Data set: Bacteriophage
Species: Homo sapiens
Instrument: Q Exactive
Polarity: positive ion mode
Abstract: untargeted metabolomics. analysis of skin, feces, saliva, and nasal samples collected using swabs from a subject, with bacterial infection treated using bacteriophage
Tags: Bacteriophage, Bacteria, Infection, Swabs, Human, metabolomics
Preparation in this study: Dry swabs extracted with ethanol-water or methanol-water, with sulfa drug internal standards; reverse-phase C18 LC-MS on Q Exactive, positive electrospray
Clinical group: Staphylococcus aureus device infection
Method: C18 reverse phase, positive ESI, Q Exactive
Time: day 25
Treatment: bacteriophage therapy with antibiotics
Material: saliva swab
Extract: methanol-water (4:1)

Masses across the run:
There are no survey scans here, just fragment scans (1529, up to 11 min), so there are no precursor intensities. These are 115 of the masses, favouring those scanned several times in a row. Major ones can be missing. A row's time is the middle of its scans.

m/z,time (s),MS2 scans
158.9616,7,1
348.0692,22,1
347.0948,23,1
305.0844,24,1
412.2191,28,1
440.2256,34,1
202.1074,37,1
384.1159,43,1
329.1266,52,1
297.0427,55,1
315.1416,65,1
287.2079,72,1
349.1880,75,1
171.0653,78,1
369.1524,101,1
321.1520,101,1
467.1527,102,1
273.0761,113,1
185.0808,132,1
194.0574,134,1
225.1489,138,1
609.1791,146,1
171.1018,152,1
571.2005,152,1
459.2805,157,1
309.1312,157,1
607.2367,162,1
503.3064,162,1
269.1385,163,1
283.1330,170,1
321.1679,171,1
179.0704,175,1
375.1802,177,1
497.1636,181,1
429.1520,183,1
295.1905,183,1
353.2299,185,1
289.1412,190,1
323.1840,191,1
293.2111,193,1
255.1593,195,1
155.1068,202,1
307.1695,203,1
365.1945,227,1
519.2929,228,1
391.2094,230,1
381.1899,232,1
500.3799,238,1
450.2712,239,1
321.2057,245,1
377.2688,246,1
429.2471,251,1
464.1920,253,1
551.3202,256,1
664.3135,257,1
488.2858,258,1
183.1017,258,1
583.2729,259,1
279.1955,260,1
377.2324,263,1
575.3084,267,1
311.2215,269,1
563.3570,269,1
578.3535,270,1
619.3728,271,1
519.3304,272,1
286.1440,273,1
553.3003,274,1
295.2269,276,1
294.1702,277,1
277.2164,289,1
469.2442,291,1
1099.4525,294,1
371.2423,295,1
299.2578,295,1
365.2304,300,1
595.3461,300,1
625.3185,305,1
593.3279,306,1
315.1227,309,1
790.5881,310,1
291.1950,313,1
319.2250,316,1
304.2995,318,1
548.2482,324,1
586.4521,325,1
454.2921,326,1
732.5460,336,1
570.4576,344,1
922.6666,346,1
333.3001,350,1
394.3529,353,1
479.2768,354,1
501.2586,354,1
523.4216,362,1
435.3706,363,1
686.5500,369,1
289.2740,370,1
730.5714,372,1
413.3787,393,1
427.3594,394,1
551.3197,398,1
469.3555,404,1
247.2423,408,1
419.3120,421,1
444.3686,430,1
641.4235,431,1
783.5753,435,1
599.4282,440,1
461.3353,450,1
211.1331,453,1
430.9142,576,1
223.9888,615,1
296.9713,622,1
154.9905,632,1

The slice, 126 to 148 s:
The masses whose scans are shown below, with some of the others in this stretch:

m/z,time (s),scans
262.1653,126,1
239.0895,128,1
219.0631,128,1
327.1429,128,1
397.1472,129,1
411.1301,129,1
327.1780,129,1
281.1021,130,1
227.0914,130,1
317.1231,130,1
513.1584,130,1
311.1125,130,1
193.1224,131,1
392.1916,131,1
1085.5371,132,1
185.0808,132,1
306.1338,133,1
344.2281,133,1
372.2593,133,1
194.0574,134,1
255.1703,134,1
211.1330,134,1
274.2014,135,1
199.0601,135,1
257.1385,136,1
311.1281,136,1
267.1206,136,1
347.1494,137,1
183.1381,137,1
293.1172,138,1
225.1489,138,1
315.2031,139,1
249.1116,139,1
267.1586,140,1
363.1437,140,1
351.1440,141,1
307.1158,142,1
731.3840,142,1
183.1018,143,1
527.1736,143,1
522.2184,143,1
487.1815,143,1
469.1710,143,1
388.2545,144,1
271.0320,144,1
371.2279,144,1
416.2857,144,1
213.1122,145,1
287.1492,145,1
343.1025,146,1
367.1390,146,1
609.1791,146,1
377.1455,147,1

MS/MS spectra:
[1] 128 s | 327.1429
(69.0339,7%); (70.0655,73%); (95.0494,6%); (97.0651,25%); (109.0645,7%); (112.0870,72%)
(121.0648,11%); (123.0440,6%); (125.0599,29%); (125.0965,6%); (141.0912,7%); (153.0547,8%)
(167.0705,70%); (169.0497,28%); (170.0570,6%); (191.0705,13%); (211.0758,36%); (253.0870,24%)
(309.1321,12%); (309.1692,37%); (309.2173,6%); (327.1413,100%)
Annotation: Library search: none. Formula: undetermined. Mass differences fit H2O to 309.1321. By mass alone: 169.0497 C8H9O4+, 153.0547 C8H9O3+, 141.0912 C8H13O2+, 125.0965 C8H13O+, 125.0599 C7H9O2+, 123.0440 C7H7O2+, 121.0648 C8H9O+, 112.0870 C5H10N3+, 97.0651 C6H9O+, 95.0494 C6H7O+, 70.0655 C4H8N+, 69.0339 C4H5O+. Commonly read as 70.0655 (proline immonium), though other structures fit.

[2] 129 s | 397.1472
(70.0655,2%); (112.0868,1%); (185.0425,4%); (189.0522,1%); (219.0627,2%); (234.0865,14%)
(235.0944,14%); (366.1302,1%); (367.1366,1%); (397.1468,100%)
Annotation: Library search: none. Ranked ion formulas (unconfirmed): C15H21N6O7+, score 0.51. If right, neutral C15H20N6O7, [M+H]+. Under C15H21N6O7+: assigned product ions: 367.1366 C14H19N6O6+, 235.0944 C9H11N6O2+, 219.0627 C8H7N6O2+, 112.0868 C5H10N3+, 70.0655 C4H8N+. Mass differences fit C6H10O5 to 235.0944.

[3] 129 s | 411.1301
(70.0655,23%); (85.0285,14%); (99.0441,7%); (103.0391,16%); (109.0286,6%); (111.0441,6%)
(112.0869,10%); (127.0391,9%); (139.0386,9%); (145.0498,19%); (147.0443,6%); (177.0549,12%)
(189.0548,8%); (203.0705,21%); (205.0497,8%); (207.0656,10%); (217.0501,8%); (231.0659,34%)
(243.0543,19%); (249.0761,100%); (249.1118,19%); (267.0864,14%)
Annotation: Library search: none. Ranked ion formulas (unconfirmed): C20H19N4O6+, score 0.78. If right, neutral C20H18N4O6, [M+H]+. Under C20H19N4O6+: assigned ions: 267.0864 C13H15O6+, 249.0761 C13H13O5+, 217.0501 C12H9O4+, 207.0656 C11H11O4+, 205.0497 C11H9O4+, 203.0705 C12H11O3+, 189.0548 C11H9O3+, 177.0549 C10H9O3+, 147.0443 C9H7O2+, 145.0498 C6H9O4+, 139.0386 C7H7O3+, 127.0391 C6H7O3+, 112.0869 C5H10N3+, 111.0441 C6H7O2+, 109.0286 C6H5O2+, 103.0391 C4H7O3+, 99.0441 C5H7O2+, 85.0285 C4H5O2+, 70.0655 C4H8N+. Mass differences fit C6H10O5 to 249.0761, C6H12O6 to 231.0659.

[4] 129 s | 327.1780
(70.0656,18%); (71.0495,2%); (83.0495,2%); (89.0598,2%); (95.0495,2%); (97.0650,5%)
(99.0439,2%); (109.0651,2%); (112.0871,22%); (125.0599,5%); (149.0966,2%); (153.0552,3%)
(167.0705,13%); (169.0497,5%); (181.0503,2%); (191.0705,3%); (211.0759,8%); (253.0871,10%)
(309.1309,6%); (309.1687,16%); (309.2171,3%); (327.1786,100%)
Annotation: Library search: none. Formula: undetermined. Mass differences fit H2O to 309.1687. By mass alone: 149.0966 C10H13O+, 125.0599 C7H9O2+, 112.0871 C5H10N3+, 109.0651 C7H9O+, 99.0439 C5H7O2+, 97.0650 C6H9O+, 95.0495 C6H7O+, 89.0598 C4H9O2+, 83.0495 C5H7O+, 71.0495 C4H7O+, 70.0656 C4H8N+. Commonly read as 70.0656 (proline immonium), though other structures fit.

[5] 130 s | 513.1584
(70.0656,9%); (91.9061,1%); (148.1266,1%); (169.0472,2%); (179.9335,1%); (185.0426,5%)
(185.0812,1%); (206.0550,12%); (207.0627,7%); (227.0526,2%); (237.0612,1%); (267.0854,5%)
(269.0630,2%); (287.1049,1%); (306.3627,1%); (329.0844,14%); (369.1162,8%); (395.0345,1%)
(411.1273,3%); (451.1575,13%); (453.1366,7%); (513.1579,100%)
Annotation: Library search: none. Formula: undetermined. Mass differences fit C2H4O2 to 453.1366. By mass alone: 70.0656 C4H8N+. Commonly read as 70.0656 (proline immonium), though other structures fit.

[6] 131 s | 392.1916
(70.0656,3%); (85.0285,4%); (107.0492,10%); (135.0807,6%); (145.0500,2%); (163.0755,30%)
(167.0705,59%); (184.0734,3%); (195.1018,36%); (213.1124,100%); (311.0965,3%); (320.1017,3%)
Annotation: Tentatively Dihydrosyringin, COc1cc(CCCO)cc(OC)c1OC1OC(CO)C(O)C(O)C1O or a related isomer (C17H26O9, [M+NH4]+). Class: Organooxygen compounds.
Assigned peaks:
  213.1124 = C11H17O4+
  195.1018 = C11H15O3+
  167.0705 = C9H11O3+
  163.0755 = C10H11O2+
  135.0807 = C9H11O+
  107.0492 = C7H7O+

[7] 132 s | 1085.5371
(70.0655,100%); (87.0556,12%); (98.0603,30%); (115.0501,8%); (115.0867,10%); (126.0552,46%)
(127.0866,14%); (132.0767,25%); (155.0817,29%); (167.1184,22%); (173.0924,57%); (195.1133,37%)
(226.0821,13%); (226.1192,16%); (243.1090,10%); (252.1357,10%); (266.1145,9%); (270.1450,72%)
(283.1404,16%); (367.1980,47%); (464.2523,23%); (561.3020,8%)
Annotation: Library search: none. Formula: undetermined. By mass alone: 173.0924 C7H13N2O3+, 167.1184 C9H15N2O+, 155.0817 C7H11N2O2+, 127.0866 C6H11N2O+, 126.0552 C6H8NO2+, 115.0867 C5H11N2O+, 115.0501 C4H7N2O2+, 98.0603 C5H8NO+, 87.0556 C3H7N2O+, 70.0655 C4H8N+. Commonly read as 70.0655 (proline immonium), though other structures fit.

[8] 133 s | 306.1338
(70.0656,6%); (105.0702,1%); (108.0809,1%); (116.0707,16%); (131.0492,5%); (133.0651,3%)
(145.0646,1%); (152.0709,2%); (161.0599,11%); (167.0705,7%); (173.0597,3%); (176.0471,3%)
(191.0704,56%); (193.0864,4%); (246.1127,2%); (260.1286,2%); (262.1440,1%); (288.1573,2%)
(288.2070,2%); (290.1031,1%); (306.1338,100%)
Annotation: [M+H]+ of C16H19NO5; best candidate, uncertain: nesocodin (oxo-form), COC1=CC(=CC=CN2CCCC2C(=O)O)C=C(OC)C1=O. Class: Carboxylic acids and derivatives.
Assigned peaks:
  306.1338 = C16H20NO5+ (precursor)
  193.0864 = C11H13O3+
  191.0704 = C11H11O3+
  173.0597 = C11H9O2+
  167.0705 = C9H11O3+
  161.0599 = C10H9O2+
  133.0651 = C9H9O+
  131.0492 = C9H7O+
  116.0707 = C5H10NO2+
  70.0656 = C4H8N+
Candidates for C16H19NO5 [M+H]+, with the chance of each:
  0.63 nesocodin (oxo-form), COC1=CC(=CC=CN2CCCC2C(=O)O)C=C(OC)C1=O
  0.37 something else

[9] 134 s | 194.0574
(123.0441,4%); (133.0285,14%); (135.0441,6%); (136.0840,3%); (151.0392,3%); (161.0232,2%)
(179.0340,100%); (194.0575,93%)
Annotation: Reads as calcium adduct ion (CaC4H14N2O4+).

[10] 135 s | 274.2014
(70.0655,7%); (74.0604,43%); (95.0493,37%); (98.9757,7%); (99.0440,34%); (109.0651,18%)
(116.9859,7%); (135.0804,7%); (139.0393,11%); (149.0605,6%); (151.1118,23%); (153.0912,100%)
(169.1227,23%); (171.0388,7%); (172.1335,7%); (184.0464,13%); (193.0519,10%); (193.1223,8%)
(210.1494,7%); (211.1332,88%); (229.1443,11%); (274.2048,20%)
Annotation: Ion formula probably C14H28NO4+. This scan alone may not settle the call.
Assigned peaks:
  274.2048 = C14H28NO4+ (precursor)
  229.1443 = C12H21O4+
  211.1332 = C12H19O3+
  210.1494 = C12H20NO2+
  193.1223 = C12H17O2+
  172.1335 = C9H18NO2+
  169.1227 = C10H17O2+
  149.0605 = C9H9O2+
  139.0393 = C7H7O3+
  135.0804 = C9H11O+
  109.0651 = C7H9O+
  99.0440 = C5H7O2+
  95.0493 = C6H7O+
  74.0604 = C3H8NO+
  70.0655 = C4H8N+

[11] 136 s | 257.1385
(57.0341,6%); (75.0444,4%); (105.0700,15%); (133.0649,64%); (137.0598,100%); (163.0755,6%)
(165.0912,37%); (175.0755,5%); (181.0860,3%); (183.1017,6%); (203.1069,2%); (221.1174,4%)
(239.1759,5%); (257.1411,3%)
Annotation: Ion formula C13H21O5+; adduct and structure open. Class: Phenol ethers.
Assigned peaks:
  257.1411 = C13H21O5+ (precursor)
  183.1017 = C10H15O3+
  175.0755 = C11H11O2+
  165.0912 = C10H13O2+
  163.0755 = C10H11O2+
  137.0598 = C8H9O2+
  133.0649 = C9H9O+
  105.0700 = C8H9+
  57.0341 = C3H5O+

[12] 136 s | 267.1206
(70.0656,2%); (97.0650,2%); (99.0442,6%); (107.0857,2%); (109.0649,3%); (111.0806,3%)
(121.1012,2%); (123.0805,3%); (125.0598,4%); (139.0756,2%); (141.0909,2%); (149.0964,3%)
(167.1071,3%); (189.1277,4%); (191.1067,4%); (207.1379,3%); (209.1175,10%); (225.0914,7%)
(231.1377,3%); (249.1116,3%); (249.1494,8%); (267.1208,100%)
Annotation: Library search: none. Formula: undetermined. By mass alone: 167.1071 C10H15O2+, 141.0909 C8H13O2+, 125.0598 C7H9O2+, 123.0805 C8H11O+, 121.1012 C9H13+, 111.0806 C7H11O+, 109.0649 C7H9O+, 107.0857 C8H11+, 99.0442 C5H7O2+, 97.0650 C6H9O+, 70.0656 C4H8N+. Commonly read as 70.0656 (proline immonium), though other structures fit.

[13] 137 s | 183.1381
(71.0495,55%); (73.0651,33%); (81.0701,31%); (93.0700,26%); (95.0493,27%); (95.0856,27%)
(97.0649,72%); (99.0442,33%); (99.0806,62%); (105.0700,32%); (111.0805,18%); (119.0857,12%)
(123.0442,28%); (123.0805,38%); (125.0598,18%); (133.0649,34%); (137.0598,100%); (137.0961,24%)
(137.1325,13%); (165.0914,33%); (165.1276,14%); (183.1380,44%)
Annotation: Ion C11H19O2+, likely [M+H]+ of C11H18O2; structure open.
Assigned peaks:
  183.1380 = C11H19O2+ (precursor)
  165.1276 = C11H17O+
  137.1325 = C10H17+
  137.0961 = C9H13O+
  125.0598 = C7H9O2+
  123.0805 = C8H11O+
  119.0857 = C9H11+
  111.0805 = C7H11O+
  105.0700 = C8H9+
  99.0806 = C6H11O+
  99.0442 = C5H7O2+
  97.0649 = C6H9O+
  95.0856 = C7H11+
  95.0493 = C6H7O+
  93.0700 = C7H9+
  81.0701 = C6H9+
  73.0651 = C4H9O+
  71.0495 = C4H7O+

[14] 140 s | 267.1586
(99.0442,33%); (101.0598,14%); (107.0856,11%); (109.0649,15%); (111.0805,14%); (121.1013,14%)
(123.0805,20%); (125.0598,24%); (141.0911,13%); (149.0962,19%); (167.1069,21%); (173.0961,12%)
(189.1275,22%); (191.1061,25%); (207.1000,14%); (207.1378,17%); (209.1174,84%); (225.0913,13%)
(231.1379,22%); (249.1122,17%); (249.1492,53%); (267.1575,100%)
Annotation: Ion formula C15H23O4+; adduct and structure open.
Assigned peaks:
  267.1575 = C15H23O4+ (precursor)
  249.1492 = C15H21O3+
  231.1379 = C15H19O2+
  209.1174 = C12H17O3+
  207.1378 = C13H19O2+
  191.1061 = C12H15O2+
  189.1275 = C13H17O+
  173.0961 = C12H13O+
  167.1069 = C10H15O2+
  149.0962 = C10H13O+
  141.0911 = C8H13O2+
  125.0598 = C7H9O2+
  123.0805 = C8H11O+
  121.1013 = C9H13+
  111.0805 = C7H11O+
  109.0649 = C7H9O+
  107.0856 = C8H11+
  101.0598 = C5H9O2+
  99.0442 = C5H7O2+

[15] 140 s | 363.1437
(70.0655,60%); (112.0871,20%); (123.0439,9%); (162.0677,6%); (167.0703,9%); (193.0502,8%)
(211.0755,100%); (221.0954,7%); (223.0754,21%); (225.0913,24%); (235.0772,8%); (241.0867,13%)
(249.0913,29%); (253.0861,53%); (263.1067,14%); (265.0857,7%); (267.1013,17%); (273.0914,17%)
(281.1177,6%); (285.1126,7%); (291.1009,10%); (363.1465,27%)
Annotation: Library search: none. Formula: undetermined. By mass alone: 123.0439 C7H7O2+, 112.0871 C5H10N3+, 70.0655 C4H8N+. Commonly read as 70.0655 (proline immonium), though other structures fit.

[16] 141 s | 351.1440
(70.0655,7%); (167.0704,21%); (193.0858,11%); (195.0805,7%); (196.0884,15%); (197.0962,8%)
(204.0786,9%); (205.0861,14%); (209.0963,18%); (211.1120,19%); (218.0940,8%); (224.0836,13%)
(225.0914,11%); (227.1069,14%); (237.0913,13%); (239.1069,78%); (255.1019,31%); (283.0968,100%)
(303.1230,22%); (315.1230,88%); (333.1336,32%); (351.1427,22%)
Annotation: Ion formula probably C18H23O7+. This spectrum alone may not be enough to confirm it.
Assigned peaks:
  351.1427 = C18H23O7+ (precursor)
  333.1336 = C18H21O6+
  315.1230 = C18H19O5+
  303.1230 = C17H19O5+
  283.0968 = C17H15O4+
  255.1019 = C16H15O3+
  239.1069 = C16H15O2+
  237.0913 = C16H13O2+
  227.1069 = C15H15O2+
  225.0914 = C15H13O2+
  224.0836 = C15H12O2+•
  211.1120 = C15H15O+
  209.0963 = C15H13O+
  205.0861 = C12H13O3+
  197.0962 = C14H13O+
  196.0884 = C14H12O+•
  193.0858 = C11H13O3+
  167.0704 = C9H11O3+

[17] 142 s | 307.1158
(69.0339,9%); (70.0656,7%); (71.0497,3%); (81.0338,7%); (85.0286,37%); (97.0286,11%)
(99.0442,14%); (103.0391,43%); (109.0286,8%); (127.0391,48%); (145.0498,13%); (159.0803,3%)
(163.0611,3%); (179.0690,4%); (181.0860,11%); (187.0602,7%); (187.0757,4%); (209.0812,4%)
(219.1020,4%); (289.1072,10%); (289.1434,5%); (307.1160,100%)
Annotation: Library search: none. Formula: undetermined. By mass alone: 145.0498 C6H9O4+, 127.0391 C6H7O3+, 109.0286 C6H5O2+, 103.0391 C4H7O3+, 99.0442 C5H7O2+, 97.0286 C5H5O2+, 85.0286 C4H5O2+, 81.0338 C5H5O+, 71.0497 C4H7O+, 70.0656 C4H8N+, 69.0339 C4H5O+.

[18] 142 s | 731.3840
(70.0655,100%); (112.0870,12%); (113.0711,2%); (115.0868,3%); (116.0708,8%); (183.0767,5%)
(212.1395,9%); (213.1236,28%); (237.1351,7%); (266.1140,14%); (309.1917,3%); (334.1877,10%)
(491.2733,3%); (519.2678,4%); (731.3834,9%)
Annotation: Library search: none. Formula: undetermined. By mass alone: 116.0708 C5H10NO2+, 112.0870 C5H10N3+, 70.0655 C4H8N+. Commonly read as 70.0655 (proline immonium), though other structures fit.

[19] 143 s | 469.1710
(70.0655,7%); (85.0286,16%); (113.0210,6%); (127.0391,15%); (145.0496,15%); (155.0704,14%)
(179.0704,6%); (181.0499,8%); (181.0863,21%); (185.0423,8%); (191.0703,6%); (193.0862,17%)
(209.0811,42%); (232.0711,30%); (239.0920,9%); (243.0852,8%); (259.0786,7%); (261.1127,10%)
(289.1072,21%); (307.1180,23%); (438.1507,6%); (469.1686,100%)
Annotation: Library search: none. Formula: undetermined. Mass differences fit C6H10O5 to 307.1180, C6H12O6 to 289.1072. By mass alone: 155.0704 C8H11O3+, 127.0391 C6H7O3+, 85.0286 C4H5O2+, 70.0655 C4H8N+. Commonly read as 70.0655 (proline immonium), though other structures fit.

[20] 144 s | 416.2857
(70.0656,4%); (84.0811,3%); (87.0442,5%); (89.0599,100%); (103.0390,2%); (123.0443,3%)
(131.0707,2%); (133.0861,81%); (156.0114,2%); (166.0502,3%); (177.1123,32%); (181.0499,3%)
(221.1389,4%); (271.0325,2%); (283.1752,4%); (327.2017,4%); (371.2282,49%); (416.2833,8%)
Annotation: Ion C18H42NO9+, likely [M+NH4]+ of C18H38O9; structure open. Class: Organooxygen compounds.
Assigned peaks:
  416.2833 = C18H42NO9+ (precursor)
  371.2282 = C16H35O9+
  283.1752 = C12H27O7+
  177.1123 = C8H17O4+
  133.0861 = C6H13O3+
  89.0599 = C4H9O2+
  87.0442 = C4H7O2+
Candidates for C18H38O9 [M+NH4]+, with the chance of each:
  0.41 3,6,9,12,15,18,21,24-octaoxahexacosan-1-ol, CCOCCOCCOCCOCCOCCOCCOCCOCCO
  0.59 something else

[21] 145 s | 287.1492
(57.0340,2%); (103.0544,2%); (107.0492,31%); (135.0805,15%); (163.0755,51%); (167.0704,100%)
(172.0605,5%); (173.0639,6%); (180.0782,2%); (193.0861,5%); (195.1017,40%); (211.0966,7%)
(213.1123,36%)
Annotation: [M+H]+ of C14H22O6; best candidate, uncertain: COc1cc(CCCO)cc(OC)c1OC(CO)CO. Class: Benzene and substituted derivatives.
Assigned peaks:
  213.1123 = C11H17O4+
  211.0966 = C11H15O4+
  195.1017 = C11H15O3+
  193.0861 = C11H13O3+
  167.0704 = C9H11O3+
  135.0805 = C9H11O+
  107.0492 = C7H7O+
Candidates for C14H22O6 [M+H]+, with the chance of each:
  0.68 COc1cc(CCCO)cc(OC)c1OC(CO)CO
  0.32 something else

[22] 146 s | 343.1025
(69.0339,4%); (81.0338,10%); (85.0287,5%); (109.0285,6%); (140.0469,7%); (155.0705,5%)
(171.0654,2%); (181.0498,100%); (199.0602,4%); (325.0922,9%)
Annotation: Tentatively COc1cc(C(=O)OCC2OC(O)C(O)C(O)C2O)cc(OC)c1O or a related isomer (C15H20O10, [M+H-H2O]+). Class: Tannins.
Assigned peaks:
  325.0922 = C15H17O8+
  181.0498 = C9H9O4+
  155.0705 = C8H11O3+
  109.0285 = C6H5O2+
  85.0287 = C4H5O2+
  81.0338 = C5H5O+

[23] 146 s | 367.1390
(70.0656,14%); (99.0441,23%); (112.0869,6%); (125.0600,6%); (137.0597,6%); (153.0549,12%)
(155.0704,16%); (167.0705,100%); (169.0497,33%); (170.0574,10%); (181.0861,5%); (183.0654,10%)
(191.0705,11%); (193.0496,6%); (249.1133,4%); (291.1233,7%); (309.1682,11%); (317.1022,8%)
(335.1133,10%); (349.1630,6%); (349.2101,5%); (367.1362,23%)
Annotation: Formula C18H22O8 ([M+H]+), rings plus double bonds: 8. No structure assigned.
Assigned peaks:
  367.1362 = C18H23O8+ (precursor)
  335.1133 = C17H19O7+
  317.1022 = C17H17O6+
  291.1233 = C16H19O5+
  249.1133 = C14H17O4+
  193.0496 = C10H9O4+
  191.0705 = C11H11O3+
  183.0654 = C9H11O4+
  181.0861 = C10H13O3+
  169.0497 = C8H9O4+
  167.0705 = C9H11O3+
  155.0704 = C8H11O3+
  153.0549 = C8H9O3+
  137.0597 = C8H9O2+
  125.0600 = C7H9O2+
  99.0441 = C5H7O2+

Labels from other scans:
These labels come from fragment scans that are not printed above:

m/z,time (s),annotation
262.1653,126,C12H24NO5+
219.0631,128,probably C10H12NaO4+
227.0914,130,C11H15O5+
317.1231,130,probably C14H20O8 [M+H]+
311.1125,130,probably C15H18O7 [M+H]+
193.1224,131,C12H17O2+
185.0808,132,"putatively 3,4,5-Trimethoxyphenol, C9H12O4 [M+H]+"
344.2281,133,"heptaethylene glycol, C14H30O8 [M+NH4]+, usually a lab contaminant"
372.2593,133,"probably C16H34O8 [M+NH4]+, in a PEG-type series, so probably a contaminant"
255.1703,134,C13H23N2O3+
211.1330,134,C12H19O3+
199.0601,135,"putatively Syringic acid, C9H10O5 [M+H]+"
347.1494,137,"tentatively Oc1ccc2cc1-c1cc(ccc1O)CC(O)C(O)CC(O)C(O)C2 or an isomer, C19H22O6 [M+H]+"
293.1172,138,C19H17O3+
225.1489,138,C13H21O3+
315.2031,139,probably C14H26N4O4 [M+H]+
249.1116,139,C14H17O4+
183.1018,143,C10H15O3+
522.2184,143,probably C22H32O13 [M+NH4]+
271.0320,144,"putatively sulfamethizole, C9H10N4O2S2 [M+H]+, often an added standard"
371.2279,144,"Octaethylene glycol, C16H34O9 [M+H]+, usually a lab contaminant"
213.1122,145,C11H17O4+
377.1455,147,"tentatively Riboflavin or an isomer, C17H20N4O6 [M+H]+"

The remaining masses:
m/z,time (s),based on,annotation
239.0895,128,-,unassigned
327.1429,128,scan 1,unassigned
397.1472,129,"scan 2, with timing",probably [M+Na]+ of the molecule that gives 392.1916 (tentatively Dihydrosyringin or an isomer)
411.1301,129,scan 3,unassigned
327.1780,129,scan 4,unassigned
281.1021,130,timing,probably [M+H-2H2O]+ of the molecule that gives 317.1231 (C14H20O8)
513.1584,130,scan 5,unassigned
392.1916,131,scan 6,"tentatively Dihydrosyringin or an isomer, C17H26O9 [M+NH4]+"
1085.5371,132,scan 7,unassigned
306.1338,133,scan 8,"tentatively nesocodin (oxo-form), C16H19NO5 [M+H]+"
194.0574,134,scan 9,probably a calcium adduct ion
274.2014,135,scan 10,tentatively C14H28NO4+
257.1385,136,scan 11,C13H21O5+
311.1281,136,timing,probably [M+H-2H2O]+ of the molecule that gives 347.1494 (tentatively Oc1ccc2cc1-c1cc(ccc1O)CC(O)C(O)CC(O)C(O)C2 or an isomer)
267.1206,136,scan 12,unassigned
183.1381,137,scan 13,probably C11H18O2 [M+H]+
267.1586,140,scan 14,C15H23O4+
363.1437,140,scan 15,unassigned
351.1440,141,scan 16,tentatively C18H23O7+
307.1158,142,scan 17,unassigned
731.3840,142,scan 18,unassigned
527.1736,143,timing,probably [M+Na]+ of the molecule that gives 522.2184 (C22H32O13)
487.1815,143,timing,probably [M+H-H2O]+ of the molecule that gives 522.2184 (C22H32O13)
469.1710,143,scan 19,unassigned
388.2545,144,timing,"probably [M+NH4]+ of the molecule that gives 371.2279 (Octaethylene glycol), usually a lab contaminant"
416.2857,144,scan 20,"probably C18H38O9 [M+NH4]+, in a PEG-type series, so probably a contaminant"
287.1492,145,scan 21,"tentatively COc1cc(CCCO)cc(OC)c1OC(CO)CO, C14H22O6 [M+H]+"
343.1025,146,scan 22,"tentatively COc1cc(C(=O)OCC2OC(O)C(O)C(O)C2O)cc(OC)c1O or an isomer, C15H20O10 [M+H-H2O]+"
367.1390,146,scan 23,probably C18H22O8 [M+H]+
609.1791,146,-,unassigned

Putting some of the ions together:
- At 130 s, 2 masses probably come from one molecule, C14H20O8: 317.1231 [M+H]+ and 281.1021 [M+H-2H2O]+.
- At 131 s, 2 masses probably come from one molecule, tentatively Dihydrosyringin or an isomer (C17H26O9): 392.1916 [M+NH4]+ and 397.1472 [M+Na]+.
- At 137 s, 2 masses probably come from one molecule, tentatively Oc1ccc2cc1-c1cc(ccc1O)CC(O)C(O)CC(O)C(O)C2 or an isomer (C19H22O6): 347.1494 [M+H]+ and 311.1281 [M+H-2H2O]+.
- At 143 s, 3 masses probably come from one molecule, C22H32O13: 522.2184 [M+NH4]+, 527.1736 [M+Na]+ and 487.1815 [M+H-H2O]+.
- At 144 s, 2 masses probably come from one molecule, Octaethylene glycol (C16H34O9), usually a lab contaminant: 371.2279 [M+H]+ and 388.2545 [M+NH4]+.